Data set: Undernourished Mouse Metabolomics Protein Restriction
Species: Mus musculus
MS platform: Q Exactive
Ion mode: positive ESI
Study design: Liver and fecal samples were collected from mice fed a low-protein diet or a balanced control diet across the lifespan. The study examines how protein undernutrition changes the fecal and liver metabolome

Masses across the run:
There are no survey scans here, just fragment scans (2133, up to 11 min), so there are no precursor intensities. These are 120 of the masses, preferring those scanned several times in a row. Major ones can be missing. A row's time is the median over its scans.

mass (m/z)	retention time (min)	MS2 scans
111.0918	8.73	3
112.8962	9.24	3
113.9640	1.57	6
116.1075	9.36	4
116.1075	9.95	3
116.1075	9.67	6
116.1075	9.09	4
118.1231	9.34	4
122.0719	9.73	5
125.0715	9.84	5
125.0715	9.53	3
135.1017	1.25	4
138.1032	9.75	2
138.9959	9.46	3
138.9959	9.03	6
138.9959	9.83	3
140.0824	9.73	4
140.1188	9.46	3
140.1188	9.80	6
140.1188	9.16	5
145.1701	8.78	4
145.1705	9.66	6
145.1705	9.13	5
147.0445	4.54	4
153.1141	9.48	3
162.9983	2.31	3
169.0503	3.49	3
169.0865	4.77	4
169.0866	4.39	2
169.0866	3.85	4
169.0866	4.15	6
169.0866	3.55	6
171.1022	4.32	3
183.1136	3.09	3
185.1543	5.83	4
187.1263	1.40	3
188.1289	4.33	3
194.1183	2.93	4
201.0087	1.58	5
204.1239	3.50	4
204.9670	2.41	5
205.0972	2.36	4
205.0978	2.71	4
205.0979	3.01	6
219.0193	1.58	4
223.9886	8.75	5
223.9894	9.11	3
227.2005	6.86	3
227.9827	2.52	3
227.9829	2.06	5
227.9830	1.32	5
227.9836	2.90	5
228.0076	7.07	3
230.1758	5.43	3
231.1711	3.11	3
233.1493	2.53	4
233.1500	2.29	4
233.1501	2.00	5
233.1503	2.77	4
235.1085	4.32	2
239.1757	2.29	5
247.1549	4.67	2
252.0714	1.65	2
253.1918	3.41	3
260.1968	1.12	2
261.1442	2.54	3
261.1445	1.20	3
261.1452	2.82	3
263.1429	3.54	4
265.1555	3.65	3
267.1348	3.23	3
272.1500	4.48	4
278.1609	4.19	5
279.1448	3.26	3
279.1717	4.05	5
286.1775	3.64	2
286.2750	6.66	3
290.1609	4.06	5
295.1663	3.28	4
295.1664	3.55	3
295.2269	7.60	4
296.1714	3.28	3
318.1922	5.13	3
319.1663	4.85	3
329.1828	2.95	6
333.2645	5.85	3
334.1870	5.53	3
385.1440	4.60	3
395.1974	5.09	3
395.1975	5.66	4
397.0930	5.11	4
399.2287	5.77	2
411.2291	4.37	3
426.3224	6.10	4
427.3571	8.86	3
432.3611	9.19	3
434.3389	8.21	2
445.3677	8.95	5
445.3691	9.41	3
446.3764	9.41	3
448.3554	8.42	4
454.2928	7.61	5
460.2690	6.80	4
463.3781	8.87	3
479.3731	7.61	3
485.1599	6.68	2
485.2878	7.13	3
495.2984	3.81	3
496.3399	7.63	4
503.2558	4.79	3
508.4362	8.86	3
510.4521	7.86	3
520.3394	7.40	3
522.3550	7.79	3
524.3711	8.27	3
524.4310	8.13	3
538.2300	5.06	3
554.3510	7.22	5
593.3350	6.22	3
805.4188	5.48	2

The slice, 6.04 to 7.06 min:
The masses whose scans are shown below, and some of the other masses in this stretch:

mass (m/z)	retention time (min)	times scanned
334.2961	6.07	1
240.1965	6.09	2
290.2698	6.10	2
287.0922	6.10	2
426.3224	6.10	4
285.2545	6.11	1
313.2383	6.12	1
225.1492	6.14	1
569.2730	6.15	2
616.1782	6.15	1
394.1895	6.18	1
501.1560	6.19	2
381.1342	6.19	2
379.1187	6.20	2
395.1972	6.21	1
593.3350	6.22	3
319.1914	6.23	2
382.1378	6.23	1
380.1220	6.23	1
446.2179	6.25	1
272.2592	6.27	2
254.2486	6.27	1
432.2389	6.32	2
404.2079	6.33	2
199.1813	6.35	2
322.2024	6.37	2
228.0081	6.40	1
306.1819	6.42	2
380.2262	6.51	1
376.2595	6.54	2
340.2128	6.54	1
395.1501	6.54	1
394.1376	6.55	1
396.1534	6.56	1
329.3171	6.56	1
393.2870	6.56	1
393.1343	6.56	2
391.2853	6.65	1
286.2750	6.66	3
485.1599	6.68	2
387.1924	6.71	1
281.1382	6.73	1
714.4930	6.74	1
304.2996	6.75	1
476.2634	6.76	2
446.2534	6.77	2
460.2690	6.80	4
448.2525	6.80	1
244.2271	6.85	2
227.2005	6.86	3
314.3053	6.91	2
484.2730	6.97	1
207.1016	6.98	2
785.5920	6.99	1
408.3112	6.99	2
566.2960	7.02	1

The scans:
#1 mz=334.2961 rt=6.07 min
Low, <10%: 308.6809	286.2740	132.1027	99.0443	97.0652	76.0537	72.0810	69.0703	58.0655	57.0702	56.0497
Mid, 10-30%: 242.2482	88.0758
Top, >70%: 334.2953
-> Ion formula C18H40NO4+; adduct and structure open. Confidence 0.97. Likely class: Organonitrogen compounds.
Annotated peaks: 56.0497 = C3H6N+; 57.0702 = C4H9+; 58.0655 = C3H8N+; 69.0703 = C5H9+; 72.0810 = C4H10N+; 88.0758 = C4H10NO+; 97.0652 = C6H9O+; 99.0443 = C5H7O2+; 132.1027 = C6H14NO2+; 242.2482 = C15H32NO+; 286.2740 = C17H36NO2+; 334.2953 = precursor

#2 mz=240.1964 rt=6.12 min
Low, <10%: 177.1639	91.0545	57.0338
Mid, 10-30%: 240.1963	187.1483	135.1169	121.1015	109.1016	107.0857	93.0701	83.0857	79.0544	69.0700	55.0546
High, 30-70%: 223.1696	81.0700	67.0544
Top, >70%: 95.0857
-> Ion formula C14H26NO2+; adduct and structure open. Confidence 0.99.
Annotated peaks: 55.0546 = C4H7+; 57.0338 = C3H5O+; 67.0544 = C5H7+; 69.0700 = C5H9+; 79.0544 = C6H7+; 81.0700 = C6H9+; 83.0857 = C6H11+; 91.0545 = C7H7+; 93.0701 = C7H9+; 95.0857 = C7H11+; 107.0857 = C8H11+; 109.1016 = C8H13+; 121.1015 = C9H13+; 135.1169 = C10H15+; 177.1639 = C13H21+; 187.1483 = C14H19+; 223.1696 = C14H23O2+; 240.1963 = precursor

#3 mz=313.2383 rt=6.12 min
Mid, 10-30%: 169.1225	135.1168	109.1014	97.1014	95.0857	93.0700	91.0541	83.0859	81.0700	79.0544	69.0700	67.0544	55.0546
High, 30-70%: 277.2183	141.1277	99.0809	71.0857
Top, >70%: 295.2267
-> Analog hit: 8-hydroxy-8-(3-octyloxiran-2-yl)octanoic acid | CCCCCCCCC1OC1C(O)CCCCCCC(=O)O | [M+H-H2O]+ | delta +15.9949 | +O. (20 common, 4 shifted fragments) Ion formula C18H33O4+. Treat the relationship as a lead only.
Annotated peaks: 55.0546 = C4H7+; 67.0544 = C5H7+; 69.0700 = C5H9+; 71.0857 = C5H11+; 79.0544 = C6H7+; 81.0700 = C6H9+; 83.0859 = C6H11+; 93.0700 = C7H9+; 95.0857 = C7H11+; 97.1014 = C7H13+; 99.0809 = C6H11O+; 109.1014 = C8H13+; 135.1168 = C10H15+; 141.1277 = C9H17O+; 277.2183 = C18H29O2+; 295.2267 = C18H31O3+

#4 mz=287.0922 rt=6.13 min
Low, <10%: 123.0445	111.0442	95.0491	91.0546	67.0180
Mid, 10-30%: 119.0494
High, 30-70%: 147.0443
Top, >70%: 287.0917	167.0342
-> Tentative composition C16H15O5+. May be an in-source fragment. Confidence 0.69.
Annotated peaks: 91.0546 = C7H7+; 119.0494 = C8H7O+; 147.0443 = C9H7O2+; 167.0342 = C8H7O4+; 287.0917 = precursor

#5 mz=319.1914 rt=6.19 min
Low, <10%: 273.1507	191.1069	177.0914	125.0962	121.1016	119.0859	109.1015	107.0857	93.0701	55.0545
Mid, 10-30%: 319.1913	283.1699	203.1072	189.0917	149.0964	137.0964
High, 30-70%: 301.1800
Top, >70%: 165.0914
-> Ion formula C19H27O4+; adduct and structure open. Confidence 1.00.
Annotated peaks: 55.0545 = C4H7+; 93.0701 = C7H9+; 107.0857 = C8H11+; 109.1015 = C8H13+; 119.0859 = C9H11+; 121.1016 = C9H13+; 125.0962 = C8H13O+; 137.0964 = C9H13O+; 149.0964 = C10H13O+; 165.0914 = C10H13O2+; 177.0914 = C11H13O2+; 189.0917 = C12H13O2+; 191.1069 = C12H15O2+; 203.1072 = C13H15O2+; 273.1507 = C17H21O3+; 283.1699 = C19H23O2+; 301.1800 = C19H25O3+; 319.1913 = precursor

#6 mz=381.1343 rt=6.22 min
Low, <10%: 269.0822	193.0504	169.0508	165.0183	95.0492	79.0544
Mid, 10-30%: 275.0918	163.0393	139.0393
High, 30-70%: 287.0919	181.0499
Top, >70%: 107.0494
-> Likely formula C22H20O6 ([M+H]+, ion C22H21O6+). Confidence 0.99. Likely class: Diarylheptanoids.
Annotated peaks: 107.0494 = C7H7O+; 139.0393 = C7H7O3+; 163.0393 = C9H7O3+; 165.0183 = C8H5O4+; 181.0499 = C9H9O4+; 193.0504 = C10H9O4+; 275.0918 = C15H15O5+; 287.0919 = C16H15O5+
Ranked candidates for C22H20O6 [M+H]+: O=C(CCc1ccc(O)cc1)c1c(O)cc(O)c(Cc2ccccc2O)c1O (in silico) 17%; CC(=O)c1c(O)c(Cc2ccccc2O)c(O)c(Cc2ccccc2O)c1O 4%; other 79%

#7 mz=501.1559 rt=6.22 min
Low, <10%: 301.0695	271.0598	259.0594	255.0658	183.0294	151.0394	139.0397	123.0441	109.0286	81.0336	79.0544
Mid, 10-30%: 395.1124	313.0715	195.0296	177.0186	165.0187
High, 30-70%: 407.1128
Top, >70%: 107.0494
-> Likely formula C29H24O8 ([M+H]+, ion C29H25O8+). Confidence 0.96. Likely class: Diarylheptanoids.
Annotated peaks: 79.0544 = C6H7+; 81.0336 = C5H5O+; 107.0494 = C7H7O+; 109.0286 = C6H5O2+; 123.0441 = C7H7O2+; 139.0397 = C7H7O3+; 151.0394 = C8H7O3+; 165.0187 = C8H5O4+; 177.0186 = C9H5O4+; 183.0294 = C8H7O5+; 195.0296 = C9H7O5+; 255.0658 = C15H11O4+; 271.0598 = C15H11O5+; 301.0695 = C16H13O6+; 313.0715 = C17H13O6+; 395.1124 = C22H19O7+; 407.1128 = C23H19O7+
Ranked candidates for C29H24O8 [M+H]+: gericudranin D, O=C1c2c(O)c(Cc3ccc(O)cc3)c(O)c(Cc3ccc(O)cc3)c2OC(c2ccc(O)cc2)C1O 13%; other 87%

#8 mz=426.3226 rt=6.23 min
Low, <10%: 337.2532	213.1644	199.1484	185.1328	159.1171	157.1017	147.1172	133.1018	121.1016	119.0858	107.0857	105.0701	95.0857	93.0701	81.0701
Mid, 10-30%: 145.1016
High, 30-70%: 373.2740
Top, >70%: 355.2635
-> C24H40O5, seen as [M+NH4]+. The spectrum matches cholic acid, CC(CCC(=O)O)C1CCC2C3C(O)CC4CC(O)CCC4(C)C3CC(O)C12C (MSI level 2). No standard was run, so an isomer is possible. Compound class: Lipids and lipid-like molecules / Steroids and steroid derivatives.
Annotated peaks: 81.0701 = C6H9+; 93.0701 = C7H9+; 95.0857 = C7H11+; 105.0701 = C8H9+; 107.0857 = C8H11+; 119.0858 = C9H11+; 121.1016 = C9H13+; 133.1018 = C10H13+; 145.1016 = C11H13+; 147.1172 = C11H15+; 157.1017 = C12H13+; 159.1171 = C12H15+; 185.1328 = C14H17+; 199.1484 = C15H19+; 213.1644 = C16H21+; 337.2532 = C24H33O+; 355.2635 = C24H35O2+; 373.2740 = C24H37O3+

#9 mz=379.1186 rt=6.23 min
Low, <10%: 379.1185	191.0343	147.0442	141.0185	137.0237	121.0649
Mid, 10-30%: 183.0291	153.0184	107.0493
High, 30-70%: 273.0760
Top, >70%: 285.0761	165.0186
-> Likely formula C22H18O6 ([M+H]+, ion C22H19O6+). Confidence 0.99. Likely class: Diarylheptanoids.
Annotated peaks: 107.0493 = C7H7O+; 147.0442 = C9H7O2+; 153.0184 = C7H5O4+; 165.0186 = C8H5O4+; 183.0291 = C8H7O5+; 273.0760 = C15H13O5+; 285.0761 = C16H13O5+; 379.1185 = precursor
Ranked candidates for C22H18O6 [M+H]+: Phelligrin A, O=C1CC(c2ccc(O)cc2)Oc2cc(O)c(Cc3ccccc3O)c(O)c21 13%; O=C1CC(c2ccc(O)cc2)Oc2c(Cc3ccccc3O)c(O)cc(O)c21 (in silico) 4%; other 83%

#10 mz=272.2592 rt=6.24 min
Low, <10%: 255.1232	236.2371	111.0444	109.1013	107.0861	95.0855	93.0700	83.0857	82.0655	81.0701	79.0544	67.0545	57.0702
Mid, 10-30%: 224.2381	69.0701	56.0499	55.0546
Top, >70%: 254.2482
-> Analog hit: SPB 17:1;O2 | [M+H]+ | delta -14.0157 | -CH2. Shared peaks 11, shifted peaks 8. Ion C16H34NO2+, neutral C16H33NO2. Reads as one CH2 fewer (demethylated form or lower homolog). The link is tentative.
Annotated peaks: 55.0546 = C4H7+; 56.0499 = C3H6N+; 57.0702 = C4H9+; 67.0545 = C5H7+; 69.0701 = C5H9+; 79.0544 = C6H7+; 81.0701 = C6H9+; 82.0655 = C5H8N+; 83.0857 = C6H11+; 93.0700 = C7H9+; 95.0855 = C7H11+; 107.0861 = C8H11+; 109.1013 = C8H13+; 224.2381 = C15H30N+; 236.2371 = C16H30N+; 254.2482 = C16H32NO+

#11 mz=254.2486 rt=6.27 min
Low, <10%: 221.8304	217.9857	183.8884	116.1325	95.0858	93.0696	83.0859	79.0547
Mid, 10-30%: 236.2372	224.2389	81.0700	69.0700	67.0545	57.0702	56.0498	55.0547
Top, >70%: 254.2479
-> Comes out with scan 10, and together they fit one molecule, C16H33NO2, as [M+H]+ there and [M+H-H2O]+ here. The ion is then C16H32NO+.
Annotated peaks: 55.0547 = C4H7+; 56.0498 = C3H6N+; 57.0702 = C4H9+; 67.0545 = C5H7+; 69.0700 = C5H9+; 79.0547 = C6H7+; 81.0700 = C6H9+; 83.0859 = C6H11+; 93.0696 = C7H9+; 95.0858 = C7H11+; 224.2389 = C15H30N+; 236.2372 = C16H30N+; 254.2479 = precursor

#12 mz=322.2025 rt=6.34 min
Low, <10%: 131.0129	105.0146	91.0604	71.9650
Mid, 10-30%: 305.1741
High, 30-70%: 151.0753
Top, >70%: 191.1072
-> Ion formula C18H28NO4+; adduct and structure open. Confidence 1.00.
Annotated peaks: 151.0753 = C9H11O2+; 191.1072 = C12H15O2+; 305.1741 = C18H25O4+

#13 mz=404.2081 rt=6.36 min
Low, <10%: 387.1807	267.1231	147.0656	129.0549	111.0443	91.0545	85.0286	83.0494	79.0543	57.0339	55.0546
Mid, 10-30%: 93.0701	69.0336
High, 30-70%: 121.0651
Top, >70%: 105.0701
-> Likely formula C22H26O6 ([M+NH4]+, ion C22H30NO6+). Confidence 0.97.
Annotated peaks: 69.0336 = C4H5O+; 83.0494 = C5H7O+; 85.0286 = C4H5O2+; 93.0701 = C7H9+; 105.0701 = C8H9+; 121.0651 = C8H9O+; 147.0656 = C6H11O4+; 267.1231 = C14H19O5+
Ranked candidates for C22H26O6 [M+NH4]+: Cc1ccc(C2OC3COC(c4ccc(C)cc4)OC3C(C(O)CO)O2)cc1 47%; Cc1ccc(C2OCC(C(O)C(O)C3COC(c4ccc(C)cc4)O3)O2)cc1 9%; Cc1ccccc1C1OC2COC(c3ccccc3C)OC2C(C(O)CO)O1 4%; Cc1ccc(C2OCC(C3OC(c4ccc(C)cc4)OC3C(O)CO)O2)cc1 3%; other 37%

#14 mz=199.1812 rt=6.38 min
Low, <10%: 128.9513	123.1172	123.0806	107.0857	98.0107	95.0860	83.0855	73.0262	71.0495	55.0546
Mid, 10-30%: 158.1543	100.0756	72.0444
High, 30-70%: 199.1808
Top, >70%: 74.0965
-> Likely formula C11H22N2O ([M+H]+, ion C11H23N2O+). Confidence 0.92. Likely class: Organic carbonic acids and derivatives.
Annotated peaks: 55.0546 = C4H7+; 71.0495 = C4H7O+; 72.0444 = C3H6NO+; 74.0965 = C4H12N+; 83.0855 = C6H11+; 95.0860 = C7H11+; 100.0756 = C5H10NO+; 107.0857 = C8H11+; 123.1172 = C9H15+; 158.1543 = C9H20NO+; 199.1808 = precursor
Ranked candidates for C11H22N2O [M+H]+: 3-cyclohexyl-1,1-diethylurea, CCN(CC)C(=O)NC1CCCCC1 20%; other 80%

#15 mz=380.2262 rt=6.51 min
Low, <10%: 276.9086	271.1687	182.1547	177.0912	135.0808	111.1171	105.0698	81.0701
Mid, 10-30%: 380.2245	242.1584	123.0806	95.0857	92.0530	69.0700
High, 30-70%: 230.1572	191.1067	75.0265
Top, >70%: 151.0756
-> Likely formula C21H33NO3S ([M+H]+, ion C21H34NO3S+). Confidence 0.96. Likely class: Benzopyrans.
Annotated peaks: 69.0700 = C5H9+; 75.0265 = C3H7S+; 81.0701 = C6H9+; 92.0530 = C3H10NS+; 95.0857 = C7H11+; 105.0698 = C8H9+; 111.1171 = C8H15+; 123.0806 = C8H11O+; 135.0808 = C9H11O+; 151.0756 = C9H11O2+; 177.0912 = C11H13O2+; 182.1547 = C11H20NO+; 191.1067 = C12H15O2+; 230.1572 = C12H24NOS+; 242.1584 = C13H24NOS+; 271.1687 = C18H23O2+; 380.2245 = precursor
Ranked candidates for C21H33NO3S [M+H]+: CSCCNC(=O)C(C)CCCC1(C)CCc2cc(O)c(C)c(C)c2O1 (in silico) 21%; other 79%

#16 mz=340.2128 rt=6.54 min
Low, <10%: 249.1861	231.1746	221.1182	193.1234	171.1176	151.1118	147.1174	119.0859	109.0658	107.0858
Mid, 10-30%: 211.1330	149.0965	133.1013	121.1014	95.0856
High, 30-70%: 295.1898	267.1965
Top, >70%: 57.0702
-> Ion formula C18H30NO5+; adduct and structure open. Confidence 0.99.
Annotated peaks: 57.0702 = C4H9+; 95.0856 = C7H11+; 107.0858 = C8H11+; 109.0658 = C7H9O+; 119.0859 = C9H11+; 121.1014 = C9H13+; 133.1013 = C10H13+; 147.1174 = C11H15+; 149.0965 = C10H13O+; 151.1118 = C10H15O+; 171.1176 = C13H15+; 193.1234 = C12H17O2+; 211.1330 = C12H19O3+; 221.1182 = C13H17O3+; 231.1746 = C16H23O+; 249.1861 = C16H25O2+; 267.1965 = C16H27O3+; 295.1898 = C17H27O4+

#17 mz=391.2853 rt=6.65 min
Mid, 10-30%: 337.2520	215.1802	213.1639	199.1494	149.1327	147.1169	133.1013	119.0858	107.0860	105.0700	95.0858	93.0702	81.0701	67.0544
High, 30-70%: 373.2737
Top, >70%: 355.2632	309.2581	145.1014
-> Neutral formula C24H38O4 ([M+H]+); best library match 12-Ketolithocholic acid, SMILES CC(CCC(=O)O)C1CCC2C3CCC4CC(O)CCC4(C)C3CC(=O)C12C. (Lipids and lipid-like molecules > Steroids and steroid derivatives).
Annotated peaks: 81.0701 = C6H9+; 93.0702 = C7H9+; 95.0858 = C7H11+; 105.0700 = C8H9+; 107.0860 = C8H11+; 119.0858 = C9H11+; 133.1013 = C10H13+; 145.1014 = C11H13+; 147.1169 = C11H15+; 149.1327 = C11H17+; 199.1494 = C15H19+; 213.1639 = C16H21+; 215.1802 = C16H23+; 309.2581 = C23H33+; 337.2520 = C24H33O+; 355.2632 = C24H35O2+; 373.2737 = C24H37O3+

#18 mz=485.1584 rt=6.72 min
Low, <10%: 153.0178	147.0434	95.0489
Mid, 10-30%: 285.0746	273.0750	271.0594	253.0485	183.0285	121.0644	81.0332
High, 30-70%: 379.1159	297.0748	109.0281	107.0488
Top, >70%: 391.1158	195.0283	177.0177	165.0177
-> Likely formula C29H24O7 ([M+H]+, ion C29H25O7+). Confidence 0.98. Likely class: Diarylheptanoids.
Annotated peaks: 81.0332 = C5H5O+; 95.0489 = C6H7O+; 107.0488 = C7H7O+; 109.0281 = C6H5O2+; 121.0644 = C8H9O+; 147.0434 = C9H7O2+; 153.0178 = C7H5O4+; 165.0177 = C8H5O4+; 177.0177 = C9H5O4+; 183.0285 = C8H7O5+; 195.0283 = C9H7O5+; 253.0485 = C15H9O4+; 271.0594 = C15H11O5+; 273.0750 = C15H13O5+; 285.0746 = C16H13O5+; 297.0748 = C17H13O5+; 379.1159 = C22H19O6+; 391.1158 = C23H19O6+

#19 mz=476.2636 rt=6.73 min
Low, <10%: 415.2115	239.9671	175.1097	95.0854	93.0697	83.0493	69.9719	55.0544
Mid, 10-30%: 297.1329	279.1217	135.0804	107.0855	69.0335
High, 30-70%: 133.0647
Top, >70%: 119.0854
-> Tentative composition C26H38NO7+. This scan alone may not settle the call. Confidence 0.78.
Annotated peaks: 55.0544 = C4H7+; 69.0335 = C4H5O+; 83.0493 = C5H7O+; 93.0697 = C7H9+; 95.0854 = C7H11+; 107.0855 = C8H11+; 119.0854 = C9H11+; 133.0647 = C9H9O+; 135.0804 = C9H11O+; 279.1217 = C15H19O5+; 297.1329 = C15H21O6+; 415.2115 = C24H31O6+

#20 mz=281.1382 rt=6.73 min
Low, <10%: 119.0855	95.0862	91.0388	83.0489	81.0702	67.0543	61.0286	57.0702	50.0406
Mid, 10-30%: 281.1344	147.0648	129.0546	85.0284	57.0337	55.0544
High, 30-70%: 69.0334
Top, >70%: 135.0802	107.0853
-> Ion formula C15H21O5+; adduct and structure open. Confidence 1.00.
Annotated peaks: 55.0544 = C4H7+; 57.0337 = C3H5O+; 57.0702 = C4H9+; 61.0286 = C2H5O2+; 67.0543 = C5H7+; 69.0334 = C4H5O+; 81.0702 = C6H9+; 83.0489 = C5H7O+; 85.0284 = C4H5O2+; 91.0388 = C3H7O3+; 95.0862 = C7H11+; 107.0853 = C8H11+; 119.0855 = C9H11+; 129.0546 = C6H9O3+; 135.0802 = C9H11O+; 147.0648 = C6H11O4+
Ranked candidates for C15H22O6 [M+H-H2O]+: Cc1ccc(C2OC(CO)C(O)C(C(O)CO)O2)cc1C 27%; Cc1ccc(C2OCC(O)C(C(O)C(O)CO)O2)cc1C 9%; Cc1ccc(C2OCC(O)C(C(O)C(O)CO)O2)c(C)c1 7%; other 57%

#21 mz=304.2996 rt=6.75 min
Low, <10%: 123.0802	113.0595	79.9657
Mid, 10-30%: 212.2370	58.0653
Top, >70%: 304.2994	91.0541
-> Benzododecinium, CCCCCCCCCCCC[N+](C)(C)Cc1ccccc1 or a close isomer (C21H38N, [M]+). Confidence 0.97. Likely class: Benzene and substituted derivatives.
Annotated peaks: 58.0653 = C3H8N+; 91.0541 = C7H7+; 212.2370 = C14H30N+; 304.2994 = precursor

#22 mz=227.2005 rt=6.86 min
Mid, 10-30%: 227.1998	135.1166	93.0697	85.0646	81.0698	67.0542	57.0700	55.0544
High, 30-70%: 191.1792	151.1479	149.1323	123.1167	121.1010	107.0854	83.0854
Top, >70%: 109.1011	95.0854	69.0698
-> Ion formula C14H27O2+; adduct and structure open. Confidence 1.00.
Annotated peaks: 55.0544 = C4H7+; 57.0700 = C4H9+; 67.0542 = C5H7+; 69.0698 = C5H9+; 81.0698 = C6H9+; 83.0854 = C6H11+; 85.0646 = C5H9O+; 93.0697 = C7H9+; 95.0854 = C7H11+; 107.0854 = C8H11+; 109.1011 = C8H13+; 121.1010 = C9H13+; 123.1167 = C9H15+; 149.1323 = C11H17+; 151.1479 = C11H19+; 191.1792 = C14H23+; 227.1998 = precursor

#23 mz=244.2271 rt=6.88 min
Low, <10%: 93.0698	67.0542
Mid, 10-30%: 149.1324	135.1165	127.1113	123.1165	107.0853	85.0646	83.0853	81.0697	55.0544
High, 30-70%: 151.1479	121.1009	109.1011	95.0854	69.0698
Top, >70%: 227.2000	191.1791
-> Ion formula C14H30NO2+; adduct and structure open. Confidence 1.00.
Annotated peaks: 55.0544 = C4H7+; 67.0542 = C5H7+; 69.0698 = C5H9+; 81.0697 = C6H9+; 83.0853 = C6H11+; 85.0646 = C5H9O+; 93.0698 = C7H9+; 95.0854 = C7H11+; 107.0853 = C8H11+; 109.1011 = C8H13+; 121.1009 = C9H13+; 123.1165 = C9H15+; 127.1113 = C8H15O+; 149.1324 = C11H17+; 151.1479 = C11H19+; 191.1791 = C14H23+; 227.2000 = C14H27O2+

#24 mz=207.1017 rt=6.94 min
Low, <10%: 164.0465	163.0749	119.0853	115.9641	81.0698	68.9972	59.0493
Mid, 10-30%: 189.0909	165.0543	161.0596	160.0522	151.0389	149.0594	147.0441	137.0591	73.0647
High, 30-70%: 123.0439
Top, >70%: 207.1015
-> Ion formula C12H15O3+; adduct and structure open. Confidence 0.92.
Annotated peaks: 59.0493 = C3H7O+; 68.9972 = C3HO2+; 73.0647 = C4H9O+; 81.0698 = C6H9+; 119.0853 = C9H11+; 123.0439 = C7H7O2+; 137.0591 = C8H9O2+; 147.0441 = C9H7O2+; 149.0594 = C9H9O2+; 151.0389 = C8H7O3+; 161.0596 = C10H9O2+; 163.0749 = C10H11O2+; 165.0543 = C9H9O3+; 189.0909 = C12H13O2+; 207.1015 = precursor

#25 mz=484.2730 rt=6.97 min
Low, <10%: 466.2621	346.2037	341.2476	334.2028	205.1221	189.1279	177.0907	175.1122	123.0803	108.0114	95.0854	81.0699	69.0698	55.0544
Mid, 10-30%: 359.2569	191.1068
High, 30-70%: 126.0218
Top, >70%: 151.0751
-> Likely formula C25H41NO6S ([M+H]+, ion C25H42NO6S+). Confidence 0.98. Likely class: Prenol lipids.
Annotated peaks: 69.0698 = C5H9+; 81.0699 = C6H9+; 95.0854 = C7H11+; 108.0114 = C2H6NO2S+; 123.0803 = C8H11O+; 126.0218 = C2H8NO3S+; 151.0751 = C9H11O2+; 175.1122 = C12H15O+; 189.1279 = C13H17O+; 191.1068 = C12H15O2+; 205.1221 = C13H17O2+; 341.2476 = C23H33O2+; 359.2569 = C23H35O3+; 466.2621 = C25H40NO5S+
Ranked candidates for C25H41NO6S [M+H]+: Cc1c(O)cc2c(c1C)OC(C)(CCCC(C)CCCC(C)C(=O)NCCS(=O)(=O)O)CC2 (in silico) 20%; other 80%

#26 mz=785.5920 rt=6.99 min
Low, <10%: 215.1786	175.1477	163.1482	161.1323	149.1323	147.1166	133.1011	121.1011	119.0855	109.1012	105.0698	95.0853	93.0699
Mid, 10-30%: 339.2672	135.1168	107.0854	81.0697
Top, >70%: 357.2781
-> Ion formula C48H81O8+; adduct and structure open. Confidence 1.00. Likely class: Steroids and steroid derivatives.
Annotated peaks: 81.0697 = C6H9+; 93.0699 = C7H9+; 95.0853 = C7H11+; 105.0698 = C8H9+; 107.0854 = C8H11+; 109.1012 = C8H13+; 119.0855 = C9H11+; 121.1011 = C9H13+; 133.1011 = C10H13+; 135.1168 = C10H15+; 147.1166 = C11H15+; 149.1323 = C11H17+; 161.1323 = C12H17+; 163.1482 = C12H19+; 175.1477 = C13H19+; 215.1786 = C16H23+; 339.2672 = C24H35O+; 357.2781 = C24H37O2+

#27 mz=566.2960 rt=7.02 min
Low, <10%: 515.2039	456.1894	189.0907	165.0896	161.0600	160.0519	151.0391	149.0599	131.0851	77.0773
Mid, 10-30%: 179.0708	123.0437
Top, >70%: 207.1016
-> Tentative formulas, best first: C29H44NO10+ 0.21.

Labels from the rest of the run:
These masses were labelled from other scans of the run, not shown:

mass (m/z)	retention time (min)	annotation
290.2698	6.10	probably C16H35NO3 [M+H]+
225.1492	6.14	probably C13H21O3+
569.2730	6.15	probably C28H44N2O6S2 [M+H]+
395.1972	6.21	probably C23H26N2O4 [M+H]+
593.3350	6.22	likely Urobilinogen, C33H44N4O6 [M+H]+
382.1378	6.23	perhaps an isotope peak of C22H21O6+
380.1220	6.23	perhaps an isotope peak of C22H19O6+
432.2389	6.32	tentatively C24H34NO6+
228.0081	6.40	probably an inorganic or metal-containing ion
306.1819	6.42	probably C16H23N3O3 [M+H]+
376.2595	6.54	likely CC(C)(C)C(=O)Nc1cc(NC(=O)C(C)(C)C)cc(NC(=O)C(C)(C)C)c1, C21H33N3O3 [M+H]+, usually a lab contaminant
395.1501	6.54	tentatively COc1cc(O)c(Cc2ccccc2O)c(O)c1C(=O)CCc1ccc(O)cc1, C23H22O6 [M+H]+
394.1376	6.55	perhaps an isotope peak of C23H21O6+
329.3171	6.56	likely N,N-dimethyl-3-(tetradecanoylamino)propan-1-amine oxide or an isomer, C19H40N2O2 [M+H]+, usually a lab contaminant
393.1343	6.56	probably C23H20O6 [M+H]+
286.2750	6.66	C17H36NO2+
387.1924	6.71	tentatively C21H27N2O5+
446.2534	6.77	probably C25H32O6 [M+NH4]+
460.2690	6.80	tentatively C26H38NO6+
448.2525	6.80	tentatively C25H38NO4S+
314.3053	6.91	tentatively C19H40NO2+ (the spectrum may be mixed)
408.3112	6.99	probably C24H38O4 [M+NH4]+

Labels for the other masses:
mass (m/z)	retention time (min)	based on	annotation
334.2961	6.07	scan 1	C18H40NO4+
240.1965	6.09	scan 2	C14H26NO2+
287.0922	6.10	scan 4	tentatively C16H15O5+
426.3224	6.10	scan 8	putatively cholic acid, C24H40O5 [M+NH4]+
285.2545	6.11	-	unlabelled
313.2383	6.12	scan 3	C18H33O4+
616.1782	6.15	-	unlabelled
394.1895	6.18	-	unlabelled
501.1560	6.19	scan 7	probably C29H24O8 [M+H]+
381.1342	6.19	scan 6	probably C22H20O6 [M+H]+
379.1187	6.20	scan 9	probably C22H18O6 [M+H]+
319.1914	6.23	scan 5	C19H27O4+
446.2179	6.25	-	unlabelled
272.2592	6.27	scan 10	probably C16H33NO2 [M+H]+
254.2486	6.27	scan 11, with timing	probably [M+H-H2O]+ of the molecule that gives 272.2592 (C16H33NO2)
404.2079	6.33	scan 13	probably C22H26O6 [M+NH4]+
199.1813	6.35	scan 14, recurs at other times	probably C11H22N2O [M+H]+ (perhaps background, or a peak's tail)
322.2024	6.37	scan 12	C18H28NO4+
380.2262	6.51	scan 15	probably C21H33NO3S [M+H]+
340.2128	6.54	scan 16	C18H30NO5+
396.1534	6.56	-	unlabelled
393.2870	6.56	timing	probably [M+NH4]+ of the molecule that gives 376.2595 (C21H33N3O3), usually a lab contaminant
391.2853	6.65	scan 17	putatively 12-Ketolithocholic acid, C24H38O4 [M+H]+
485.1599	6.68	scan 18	probably C29H24O7 [M+H]+
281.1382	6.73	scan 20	C15H21O5+
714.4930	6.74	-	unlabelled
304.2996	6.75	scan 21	Benzododecinium or an isomer, C21H38N [M]+, usually a lab contaminant
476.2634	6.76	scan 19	tentatively C26H38NO7+
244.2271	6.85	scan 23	C14H30NO2+
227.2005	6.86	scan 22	C14H27O2+
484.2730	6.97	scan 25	probably C25H41NO6S [M+H]+
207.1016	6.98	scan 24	C12H15O3+
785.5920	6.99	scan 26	C48H81O8+
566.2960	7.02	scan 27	unlabelled

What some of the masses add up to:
- At 6.27 min, 2 masses probably come from one molecule, C16H33NO2: 272.2592 [M+H]+ and 254.2486 [M+H-H2O]+.
- At 6.54 min, 2 masses probably come from one molecule, likely CC(C)(C)C(=O)Nc1cc(NC(=O)C(C)(C)C)cc(NC(=O)C(C)(C)C)c1 (C21H33N3O3), usually a lab contaminant: 376.2595 [M+H]+ and 393.2870 [M+NH4]+.